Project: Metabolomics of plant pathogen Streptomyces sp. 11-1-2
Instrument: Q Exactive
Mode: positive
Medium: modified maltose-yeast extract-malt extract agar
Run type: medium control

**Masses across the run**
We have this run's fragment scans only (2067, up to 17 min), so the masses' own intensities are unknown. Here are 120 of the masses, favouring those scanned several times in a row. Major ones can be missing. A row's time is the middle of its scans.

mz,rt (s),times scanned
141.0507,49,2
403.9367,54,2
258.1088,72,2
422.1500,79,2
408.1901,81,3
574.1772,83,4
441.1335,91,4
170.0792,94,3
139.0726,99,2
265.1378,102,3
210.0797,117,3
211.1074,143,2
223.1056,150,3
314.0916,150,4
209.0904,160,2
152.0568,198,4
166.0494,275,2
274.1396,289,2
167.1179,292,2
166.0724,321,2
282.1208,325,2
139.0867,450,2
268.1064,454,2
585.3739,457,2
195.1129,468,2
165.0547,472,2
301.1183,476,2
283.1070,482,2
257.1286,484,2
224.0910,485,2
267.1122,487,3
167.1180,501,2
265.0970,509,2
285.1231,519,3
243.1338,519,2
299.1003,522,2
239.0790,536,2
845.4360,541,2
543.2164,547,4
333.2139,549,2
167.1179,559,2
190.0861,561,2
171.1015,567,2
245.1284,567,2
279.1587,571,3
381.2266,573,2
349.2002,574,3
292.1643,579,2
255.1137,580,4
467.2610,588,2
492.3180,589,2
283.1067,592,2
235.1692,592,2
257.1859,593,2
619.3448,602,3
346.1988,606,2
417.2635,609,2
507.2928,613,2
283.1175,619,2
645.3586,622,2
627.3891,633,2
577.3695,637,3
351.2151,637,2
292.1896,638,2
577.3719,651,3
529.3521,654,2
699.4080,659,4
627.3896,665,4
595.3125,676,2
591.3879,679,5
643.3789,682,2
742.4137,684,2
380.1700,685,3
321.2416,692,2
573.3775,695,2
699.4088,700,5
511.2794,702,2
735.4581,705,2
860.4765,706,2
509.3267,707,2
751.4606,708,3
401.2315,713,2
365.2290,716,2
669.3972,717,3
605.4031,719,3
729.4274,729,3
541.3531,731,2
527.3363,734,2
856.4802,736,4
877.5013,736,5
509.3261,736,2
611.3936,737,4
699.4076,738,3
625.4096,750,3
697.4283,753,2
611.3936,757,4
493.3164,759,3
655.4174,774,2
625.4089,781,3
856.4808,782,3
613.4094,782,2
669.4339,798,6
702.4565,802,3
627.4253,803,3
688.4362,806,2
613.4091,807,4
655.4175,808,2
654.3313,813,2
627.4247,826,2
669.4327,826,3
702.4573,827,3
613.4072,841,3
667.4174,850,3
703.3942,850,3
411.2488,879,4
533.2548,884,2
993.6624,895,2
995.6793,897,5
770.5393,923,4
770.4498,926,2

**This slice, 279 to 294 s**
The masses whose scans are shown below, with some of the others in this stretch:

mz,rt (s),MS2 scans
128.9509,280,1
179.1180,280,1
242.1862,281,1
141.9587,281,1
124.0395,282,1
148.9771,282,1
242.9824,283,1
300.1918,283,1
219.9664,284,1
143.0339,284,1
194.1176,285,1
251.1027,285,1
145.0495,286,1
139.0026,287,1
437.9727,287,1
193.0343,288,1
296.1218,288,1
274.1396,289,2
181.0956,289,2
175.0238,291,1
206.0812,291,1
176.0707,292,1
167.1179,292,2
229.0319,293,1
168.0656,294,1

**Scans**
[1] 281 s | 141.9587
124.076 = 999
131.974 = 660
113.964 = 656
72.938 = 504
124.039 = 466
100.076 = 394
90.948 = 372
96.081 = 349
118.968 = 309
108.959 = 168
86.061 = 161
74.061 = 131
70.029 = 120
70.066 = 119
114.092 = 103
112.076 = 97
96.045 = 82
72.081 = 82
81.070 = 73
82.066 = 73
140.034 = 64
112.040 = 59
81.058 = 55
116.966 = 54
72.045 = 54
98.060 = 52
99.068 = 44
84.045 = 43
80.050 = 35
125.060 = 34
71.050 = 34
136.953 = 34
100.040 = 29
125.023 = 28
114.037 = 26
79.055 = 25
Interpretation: Probably not a sample metabolite as such: iron adduct ion, FeC3H4NO2+. Estimated probability 0.97.

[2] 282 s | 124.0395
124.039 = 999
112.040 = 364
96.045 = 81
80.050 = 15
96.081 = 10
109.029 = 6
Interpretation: C6H6NO2+; most likely C6H5NO2 as [M+H]+. No structure assigned. Estimated probability 0.77.
Peak formulas, by exact mass:
- m/z 124.039 C6H6NO2+ (precursor)
- m/z 96.045 C5H6NO+ (loss of CO)

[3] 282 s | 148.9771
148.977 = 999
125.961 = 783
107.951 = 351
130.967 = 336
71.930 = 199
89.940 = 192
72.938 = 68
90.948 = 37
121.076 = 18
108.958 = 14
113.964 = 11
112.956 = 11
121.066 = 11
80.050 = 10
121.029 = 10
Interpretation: Reads as inorganic or metal-containing ion. Estimated probability 0.80.

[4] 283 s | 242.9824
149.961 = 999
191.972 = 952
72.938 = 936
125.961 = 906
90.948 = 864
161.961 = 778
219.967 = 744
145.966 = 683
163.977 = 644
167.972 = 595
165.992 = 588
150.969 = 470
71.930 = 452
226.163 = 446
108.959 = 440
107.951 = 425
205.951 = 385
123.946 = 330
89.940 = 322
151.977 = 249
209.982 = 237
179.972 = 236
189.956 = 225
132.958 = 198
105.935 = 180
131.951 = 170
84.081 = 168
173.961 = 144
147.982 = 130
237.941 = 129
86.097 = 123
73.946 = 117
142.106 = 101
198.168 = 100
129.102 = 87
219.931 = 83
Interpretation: Reads as inorganic or metal-containing ion. Estimated probability 0.80.

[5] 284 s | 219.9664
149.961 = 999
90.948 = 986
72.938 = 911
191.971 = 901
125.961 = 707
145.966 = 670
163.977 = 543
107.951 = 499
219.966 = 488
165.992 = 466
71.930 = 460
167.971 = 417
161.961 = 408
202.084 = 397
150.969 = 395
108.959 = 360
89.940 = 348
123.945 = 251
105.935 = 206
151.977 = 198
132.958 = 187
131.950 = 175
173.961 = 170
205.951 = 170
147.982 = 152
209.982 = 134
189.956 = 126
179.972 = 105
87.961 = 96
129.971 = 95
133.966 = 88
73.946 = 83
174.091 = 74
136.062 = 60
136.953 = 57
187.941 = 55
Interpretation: Reads as inorganic or metal-containing ion. Estimated probability 0.80.

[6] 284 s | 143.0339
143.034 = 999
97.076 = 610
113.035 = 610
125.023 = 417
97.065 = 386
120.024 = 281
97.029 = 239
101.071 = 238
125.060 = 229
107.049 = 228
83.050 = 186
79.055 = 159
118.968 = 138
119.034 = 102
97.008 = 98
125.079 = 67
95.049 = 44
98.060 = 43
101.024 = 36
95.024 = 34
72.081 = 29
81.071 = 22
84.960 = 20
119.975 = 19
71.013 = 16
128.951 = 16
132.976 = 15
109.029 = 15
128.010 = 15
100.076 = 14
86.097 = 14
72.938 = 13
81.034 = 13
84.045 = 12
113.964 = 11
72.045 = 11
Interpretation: C6H7O4+; most likely C6H6O4 as [M+H]+. No structure assigned.

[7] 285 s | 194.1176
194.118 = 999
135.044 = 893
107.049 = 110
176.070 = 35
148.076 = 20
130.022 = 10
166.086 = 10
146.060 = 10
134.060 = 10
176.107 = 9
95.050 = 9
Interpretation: Composition C11H16NO2+; not identified further. Estimated probability 1.00.
Peak formulas, by exact mass:
- m/z 194.118 C11H16NO2+ (precursor)
- m/z 135.044 C8H7O2+ (loss of C3H9N)
- m/z 107.049 C7H7O+ (loss of C4H9NO)

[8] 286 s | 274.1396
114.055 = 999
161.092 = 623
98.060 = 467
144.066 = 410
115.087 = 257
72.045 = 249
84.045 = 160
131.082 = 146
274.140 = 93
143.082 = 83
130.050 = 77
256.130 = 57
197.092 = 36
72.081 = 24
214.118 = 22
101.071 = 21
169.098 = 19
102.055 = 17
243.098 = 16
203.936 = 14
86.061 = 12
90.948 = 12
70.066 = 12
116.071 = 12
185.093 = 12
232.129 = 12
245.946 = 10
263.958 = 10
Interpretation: C11H20N3O5+; most likely C11H19N3O5 as [M+H]+. No structure assigned. Estimated probability 0.99.
Peak formulas, by exact mass:
- m/z 274.140 C11H20N3O5+ (precursor)
- m/z 256.130 C11H18N3O4+ (loss of H2O)
- m/z 161.092 C6H13N2O3+
- m/z 144.066 C6H10NO3+
- m/z 143.082 C6H11N2O2+
- m/z 131.082 C5H11N2O2+
- m/z 130.050 C5H8NO3+
- m/z 115.087 C5H11N2O+
- m/z 114.055 C5H8NO2+
- m/z 98.060 C5H8NO+
- m/z 84.045 C4H6NO+
- m/z 72.045 C3H6NO+
Candidates for C11H19N3O5 [M+H]+, with the chance of each:
- CNC(=O)CCC(NC(=O)CCNC(C)=O)C(=O)O (in silico), p=0.13
- CC(=O)NC(C)C(=O)NC(C)C(=O)NC(C)C(=O)O, p=0.12
- something else, p=0.75

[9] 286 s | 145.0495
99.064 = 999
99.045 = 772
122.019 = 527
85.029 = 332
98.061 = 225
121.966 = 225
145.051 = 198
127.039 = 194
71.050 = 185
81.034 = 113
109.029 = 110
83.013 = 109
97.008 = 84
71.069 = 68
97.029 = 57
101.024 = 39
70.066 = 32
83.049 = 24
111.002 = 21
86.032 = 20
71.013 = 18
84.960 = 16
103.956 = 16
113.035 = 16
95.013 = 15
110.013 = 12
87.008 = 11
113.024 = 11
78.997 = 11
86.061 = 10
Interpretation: Composition C6H9O4+; not identified further.

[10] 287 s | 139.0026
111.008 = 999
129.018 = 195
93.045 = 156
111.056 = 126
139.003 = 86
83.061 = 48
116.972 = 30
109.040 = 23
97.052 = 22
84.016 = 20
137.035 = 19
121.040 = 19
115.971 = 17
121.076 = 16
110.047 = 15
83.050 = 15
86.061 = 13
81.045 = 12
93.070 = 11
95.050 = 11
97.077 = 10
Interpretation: Best ion formula, uncertain: C6H3O4+. May be an in-source fragment. Estimated probability 0.89.
Peak formulas, by exact mass:
- m/z 139.003 C6H3O4+ (precursor)
- m/z 111.008 C5H3O3+ (loss of CO)

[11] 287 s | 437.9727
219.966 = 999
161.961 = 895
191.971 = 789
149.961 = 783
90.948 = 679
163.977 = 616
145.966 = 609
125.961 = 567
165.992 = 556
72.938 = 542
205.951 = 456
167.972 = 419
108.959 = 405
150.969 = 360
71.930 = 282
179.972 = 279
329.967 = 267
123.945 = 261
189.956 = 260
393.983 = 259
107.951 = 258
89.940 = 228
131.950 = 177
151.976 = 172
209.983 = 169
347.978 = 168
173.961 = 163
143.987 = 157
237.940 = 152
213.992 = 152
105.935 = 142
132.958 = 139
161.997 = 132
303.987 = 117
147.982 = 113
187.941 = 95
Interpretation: Reads as inorganic or metal-containing ion. Estimated probability 0.80.

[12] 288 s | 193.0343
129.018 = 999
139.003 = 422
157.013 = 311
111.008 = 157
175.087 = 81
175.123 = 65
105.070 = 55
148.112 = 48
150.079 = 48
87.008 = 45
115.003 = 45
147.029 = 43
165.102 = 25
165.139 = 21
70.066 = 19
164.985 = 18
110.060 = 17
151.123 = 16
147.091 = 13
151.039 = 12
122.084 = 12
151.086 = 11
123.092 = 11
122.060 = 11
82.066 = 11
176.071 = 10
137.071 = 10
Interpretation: Neutral formula C6H8O7 ([M+H]+); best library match Citric acid, SMILES O=C(O)CC(O)(CC(=O)O)C(=O)O.
Peak formulas, by exact mass:
- m/z 157.013 C6H5O5+ (loss of 2 H2O)
- m/z 147.029 C5H7O5+ (loss of CH2O2)
- m/z 129.018 C5H5O4+ (loss of CH2O2 + H2O)
- m/z 115.003 C4H3O4+ (loss of C2H6O3)
- m/z 111.008 C5H3O3+

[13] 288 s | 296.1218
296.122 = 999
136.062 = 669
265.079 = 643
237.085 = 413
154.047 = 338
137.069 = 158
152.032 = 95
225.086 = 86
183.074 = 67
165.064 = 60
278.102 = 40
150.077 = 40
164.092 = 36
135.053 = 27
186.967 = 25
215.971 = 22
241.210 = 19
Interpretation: Comes out with scan 8, and the two masses fit one molecule, C11H19N3O5, as [M+H]+ there and [M+Na]+ here. So this ion is probably C11H19N3NaO5+.
Peak formulas, by exact mass:
- m/z 296.122 C11H19N3NaO5+ (precursor)
- m/z 265.079 C10H14N2NaO5+ (loss of CH5N)
- m/z 237.085 C9H14N2NaO4+ (loss of C2H5NO)
- m/z 225.086 C8H14N2NaO4+ (loss of C3H5NO)
- m/z 183.074 C6H12N2NaO3+
- m/z 165.064 C6H10N2NaO2+
- m/z 164.092 C6H14NO4+
- m/z 154.047 C5H9NNaO3+
- m/z 152.032 C5H7NNaO3+
- m/z 137.069 C5H10N2NaO+
- m/z 135.053 C5H8N2NaO+

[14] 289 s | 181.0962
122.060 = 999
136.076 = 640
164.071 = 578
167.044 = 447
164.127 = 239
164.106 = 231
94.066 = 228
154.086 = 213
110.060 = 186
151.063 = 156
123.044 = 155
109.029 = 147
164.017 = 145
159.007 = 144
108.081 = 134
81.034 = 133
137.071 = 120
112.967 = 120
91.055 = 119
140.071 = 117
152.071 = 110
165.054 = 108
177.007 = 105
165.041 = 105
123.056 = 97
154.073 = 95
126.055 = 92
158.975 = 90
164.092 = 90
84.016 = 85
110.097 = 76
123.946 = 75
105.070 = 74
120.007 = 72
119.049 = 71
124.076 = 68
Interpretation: Best ion formula, uncertain: C9H13N2O2+. Estimated probability 0.80.
Peak formulas, by exact mass:
- m/z 164.071 C9H10NO2+ (loss of NH3)
- m/z 154.086 C8H12NO2+ (loss of HCN)
- m/z 152.071 C8H10NO2+ (loss of CH3N)
- m/z 151.063 C8H9NO2+•
- m/z 140.071 C7H10NO2+ (loss of C2H3N)
- m/z 137.071 C7H9N2O+ (loss of C2H4O)
- m/z 136.076 C8H10NO+ (loss of CH3NO)
- m/z 126.055 C6H8NO2+ (loss of C3H5N)
- m/z 124.076 C7H10NO+ (loss of C2H3NO)
- m/z 123.056 C6H7N2O+ (loss of C3H6O)
- m/z 123.044 C7H7O2+ (loss of C2H6N2)
- m/z 122.060 C7H8NO+ (loss of C2H5NO)
- m/z 119.049 C8H7O+ (loss of CH6N2O)
- m/z 110.097 C7H12N+ (loss of C2HNO2)
- m/z 110.060 C6H8NO+ (loss of C3H5NO)
- m/z 109.029 C6H5O2+ (loss of C3H8N2)
- m/z 108.081 C7H10N+ (loss of C2H3NO2)
- m/z 105.070 C8H9+ (loss of CH4N2O2)
- m/z 94.066 C6H8N+ (loss of C3H5NO2)
- m/z 91.055 C7H7+ (loss of C2H6N2O2)
- m/z 81.034 C5H5O+

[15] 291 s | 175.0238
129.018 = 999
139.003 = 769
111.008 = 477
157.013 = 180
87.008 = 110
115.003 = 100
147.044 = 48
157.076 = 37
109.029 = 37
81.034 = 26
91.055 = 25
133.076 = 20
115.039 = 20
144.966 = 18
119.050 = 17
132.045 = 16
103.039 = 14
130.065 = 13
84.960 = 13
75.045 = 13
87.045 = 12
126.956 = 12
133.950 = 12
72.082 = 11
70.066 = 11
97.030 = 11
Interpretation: Elutes with scan 12, and the two masses fit one molecule, C6H8O7, as [M+H]+ there and [M+H-H2O]+ here. So this ion is probably C6H7O6+.
Peak formulas, by exact mass:
- m/z 157.013 C6H5O5+ (loss of H2O)
- m/z 129.018 C5H5O4+ (loss of CH2O2)
- m/z 115.003 C4H3O4+ (loss of C2H4O2)
- m/z 111.008 C5H3O3+ (loss of CH2O2 + H2O)
- m/z 87.008 C3H3O3+ (loss of C3H4O3)

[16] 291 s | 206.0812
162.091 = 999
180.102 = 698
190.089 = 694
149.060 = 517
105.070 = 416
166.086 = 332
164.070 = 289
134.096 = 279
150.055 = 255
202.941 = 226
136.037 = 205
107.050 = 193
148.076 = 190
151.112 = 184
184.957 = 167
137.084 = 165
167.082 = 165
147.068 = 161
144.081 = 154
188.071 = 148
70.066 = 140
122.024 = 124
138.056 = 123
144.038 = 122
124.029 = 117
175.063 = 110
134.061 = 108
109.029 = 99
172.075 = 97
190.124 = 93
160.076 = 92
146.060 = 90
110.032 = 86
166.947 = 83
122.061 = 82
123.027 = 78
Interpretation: Composition C11H12NO3+; not identified further. Estimated probability 0.99.
Peak formulas, by exact mass:
- m/z 188.071 C11H10NO2+ (loss of H2O)
- m/z 175.063 C10H9NO2+•
- m/z 164.070 C9H10NO2+ (loss of C2H2O)
- m/z 162.091 C10H12NO+ (loss of CO2)
- m/z 160.076 C10H10NO+ (loss of CH2O2)
- m/z 150.055 C8H8NO2+ (loss of C3H4O)
- m/z 149.060 C9H9O2+ (loss of C2H3NO)
- m/z 148.076 C9H10NO+ (loss of C2H2O2)
- m/z 147.068 C9H9NO+•
- m/z 146.060 C9H8NO+ (loss of C2H4O2)
- m/z 144.081 C10H10N+ (loss of CH2O3)
- m/z 138.056 C7H8NO2+ (loss of C4H4O)
- m/z 137.084 C8H11NO+•
- m/z 134.096 C9H12N+ (loss of C2O3)
- m/z 134.061 C8H8NO+ (loss of C3H4O2)
- m/z 122.061 C7H8NO+ (loss of C4H4O2)
- m/z 122.024 C6H4NO2+ (loss of C5H8O)
- m/z 109.029 C6H5O2+ (loss of C5H7NO)
- m/z 107.050 C7H7O+ (loss of C4H5NO2)
- m/z 105.070 C8H9+
- m/z 70.066 C4H8N+

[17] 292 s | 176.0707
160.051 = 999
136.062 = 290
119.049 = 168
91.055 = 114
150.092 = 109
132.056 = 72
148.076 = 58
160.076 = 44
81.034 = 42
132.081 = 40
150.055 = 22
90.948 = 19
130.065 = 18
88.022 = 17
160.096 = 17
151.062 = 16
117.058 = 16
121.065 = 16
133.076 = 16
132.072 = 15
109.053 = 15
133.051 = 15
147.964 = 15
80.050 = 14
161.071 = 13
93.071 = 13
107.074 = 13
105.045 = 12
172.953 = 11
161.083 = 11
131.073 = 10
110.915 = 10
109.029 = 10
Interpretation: Composition C10H10NO2+; not identified further. A better scan would help confirm this.

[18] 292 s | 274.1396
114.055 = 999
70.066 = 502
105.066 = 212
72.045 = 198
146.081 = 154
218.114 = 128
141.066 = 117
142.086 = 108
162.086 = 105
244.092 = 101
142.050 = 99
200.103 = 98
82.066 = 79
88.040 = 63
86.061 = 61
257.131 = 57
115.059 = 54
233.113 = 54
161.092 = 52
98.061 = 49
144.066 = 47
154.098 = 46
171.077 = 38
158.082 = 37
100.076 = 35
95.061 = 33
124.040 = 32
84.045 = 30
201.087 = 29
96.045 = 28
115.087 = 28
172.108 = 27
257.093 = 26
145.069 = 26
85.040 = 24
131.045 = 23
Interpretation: Best ion formula, uncertain: C11H20N3O5+. Estimated probability 0.86.
Peak formulas, by exact mass:
- m/z 244.092 C9H14N3O5+ (loss of C2H6)
- m/z 233.113 C9H17N2O5+ (loss of C2H3N)
- m/z 218.114 C8H16N3O4+ (loss of C3H4O)
- m/z 200.103 C8H14N3O3+ (loss of C3H6O2)
- m/z 161.092 C6H13N2O3+
- m/z 154.098 C7H12N3O+
- m/z 146.081 C6H12NO3+
- m/z 144.066 C6H10NO3+
- m/z 142.086 C7H12NO2+
- m/z 142.050 C6H8NO3+
- m/z 141.066 C6H9N2O2+
- m/z 114.055 C5H8NO2+
- m/z 105.066 C3H9N2O2+
- m/z 98.061 C5H8NO+
- m/z 88.040 C3H6NO2+
- m/z 86.061 C4H8NO+
- m/z 82.066 C5H8N+
- m/z 72.045 C3H6NO+
- m/z 70.066 C4H8N+

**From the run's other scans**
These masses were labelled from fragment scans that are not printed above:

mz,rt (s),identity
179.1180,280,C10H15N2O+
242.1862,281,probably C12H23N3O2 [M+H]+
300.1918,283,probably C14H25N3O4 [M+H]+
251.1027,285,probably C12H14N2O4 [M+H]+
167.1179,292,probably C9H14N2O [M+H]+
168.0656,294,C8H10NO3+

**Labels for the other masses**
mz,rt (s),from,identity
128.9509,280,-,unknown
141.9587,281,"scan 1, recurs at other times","probably an iron adduct ion (perhaps background, or a peak's tail)"
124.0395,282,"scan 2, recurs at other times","probably C6H5NO2 [M+H]+ (perhaps background, or a peak's tail)"
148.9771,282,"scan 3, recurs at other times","probably an inorganic or metal-containing ion (perhaps background, or a peak's tail)"
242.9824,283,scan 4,probably an inorganic or metal-containing ion
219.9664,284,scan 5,probably an inorganic or metal-containing ion
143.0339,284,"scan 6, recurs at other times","probably C6H6O4 [M+H]+ (perhaps background, or a peak's tail)"
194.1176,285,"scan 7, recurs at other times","C11H16NO2+ (perhaps background, or a peak's tail)"
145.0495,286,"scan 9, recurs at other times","probably C6H9O4+ (perhaps background, or a peak's tail)"
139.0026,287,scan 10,tentatively C6H3O4+
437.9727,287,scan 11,probably an inorganic or metal-containing ion
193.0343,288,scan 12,"putatively Citric acid, C6H8O7 [M+H]+"
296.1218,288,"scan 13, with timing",probably [M+Na]+ of the molecule that gives 274.1396 (C11H19N3O5)
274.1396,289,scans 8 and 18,probably C11H19N3O5 [M+H]+
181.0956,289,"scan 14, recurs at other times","tentatively C9H13N2O2+ (perhaps background, or a peak's tail)"
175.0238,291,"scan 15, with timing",probably [M+H-H2O]+ of the molecule that gives 193.0343 (putatively Citric acid)
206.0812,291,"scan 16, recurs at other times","C11H12NO3+ (perhaps background, or a peak's tail)"
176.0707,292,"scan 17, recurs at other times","probably C10H10NO2+ (perhaps background, or a peak's tail)"
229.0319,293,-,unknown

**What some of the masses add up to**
- At 288 s, 2 masses probably come from one molecule, putatively Citric acid (C6H8O7): 193.0343 [M+H]+ and 175.0238 [M+H-H2O]+.
- At 289 s, 2 masses probably come from one molecule, C11H19N3O5: 274.1396 [M+H]+ and 296.1218 [M+Na]+.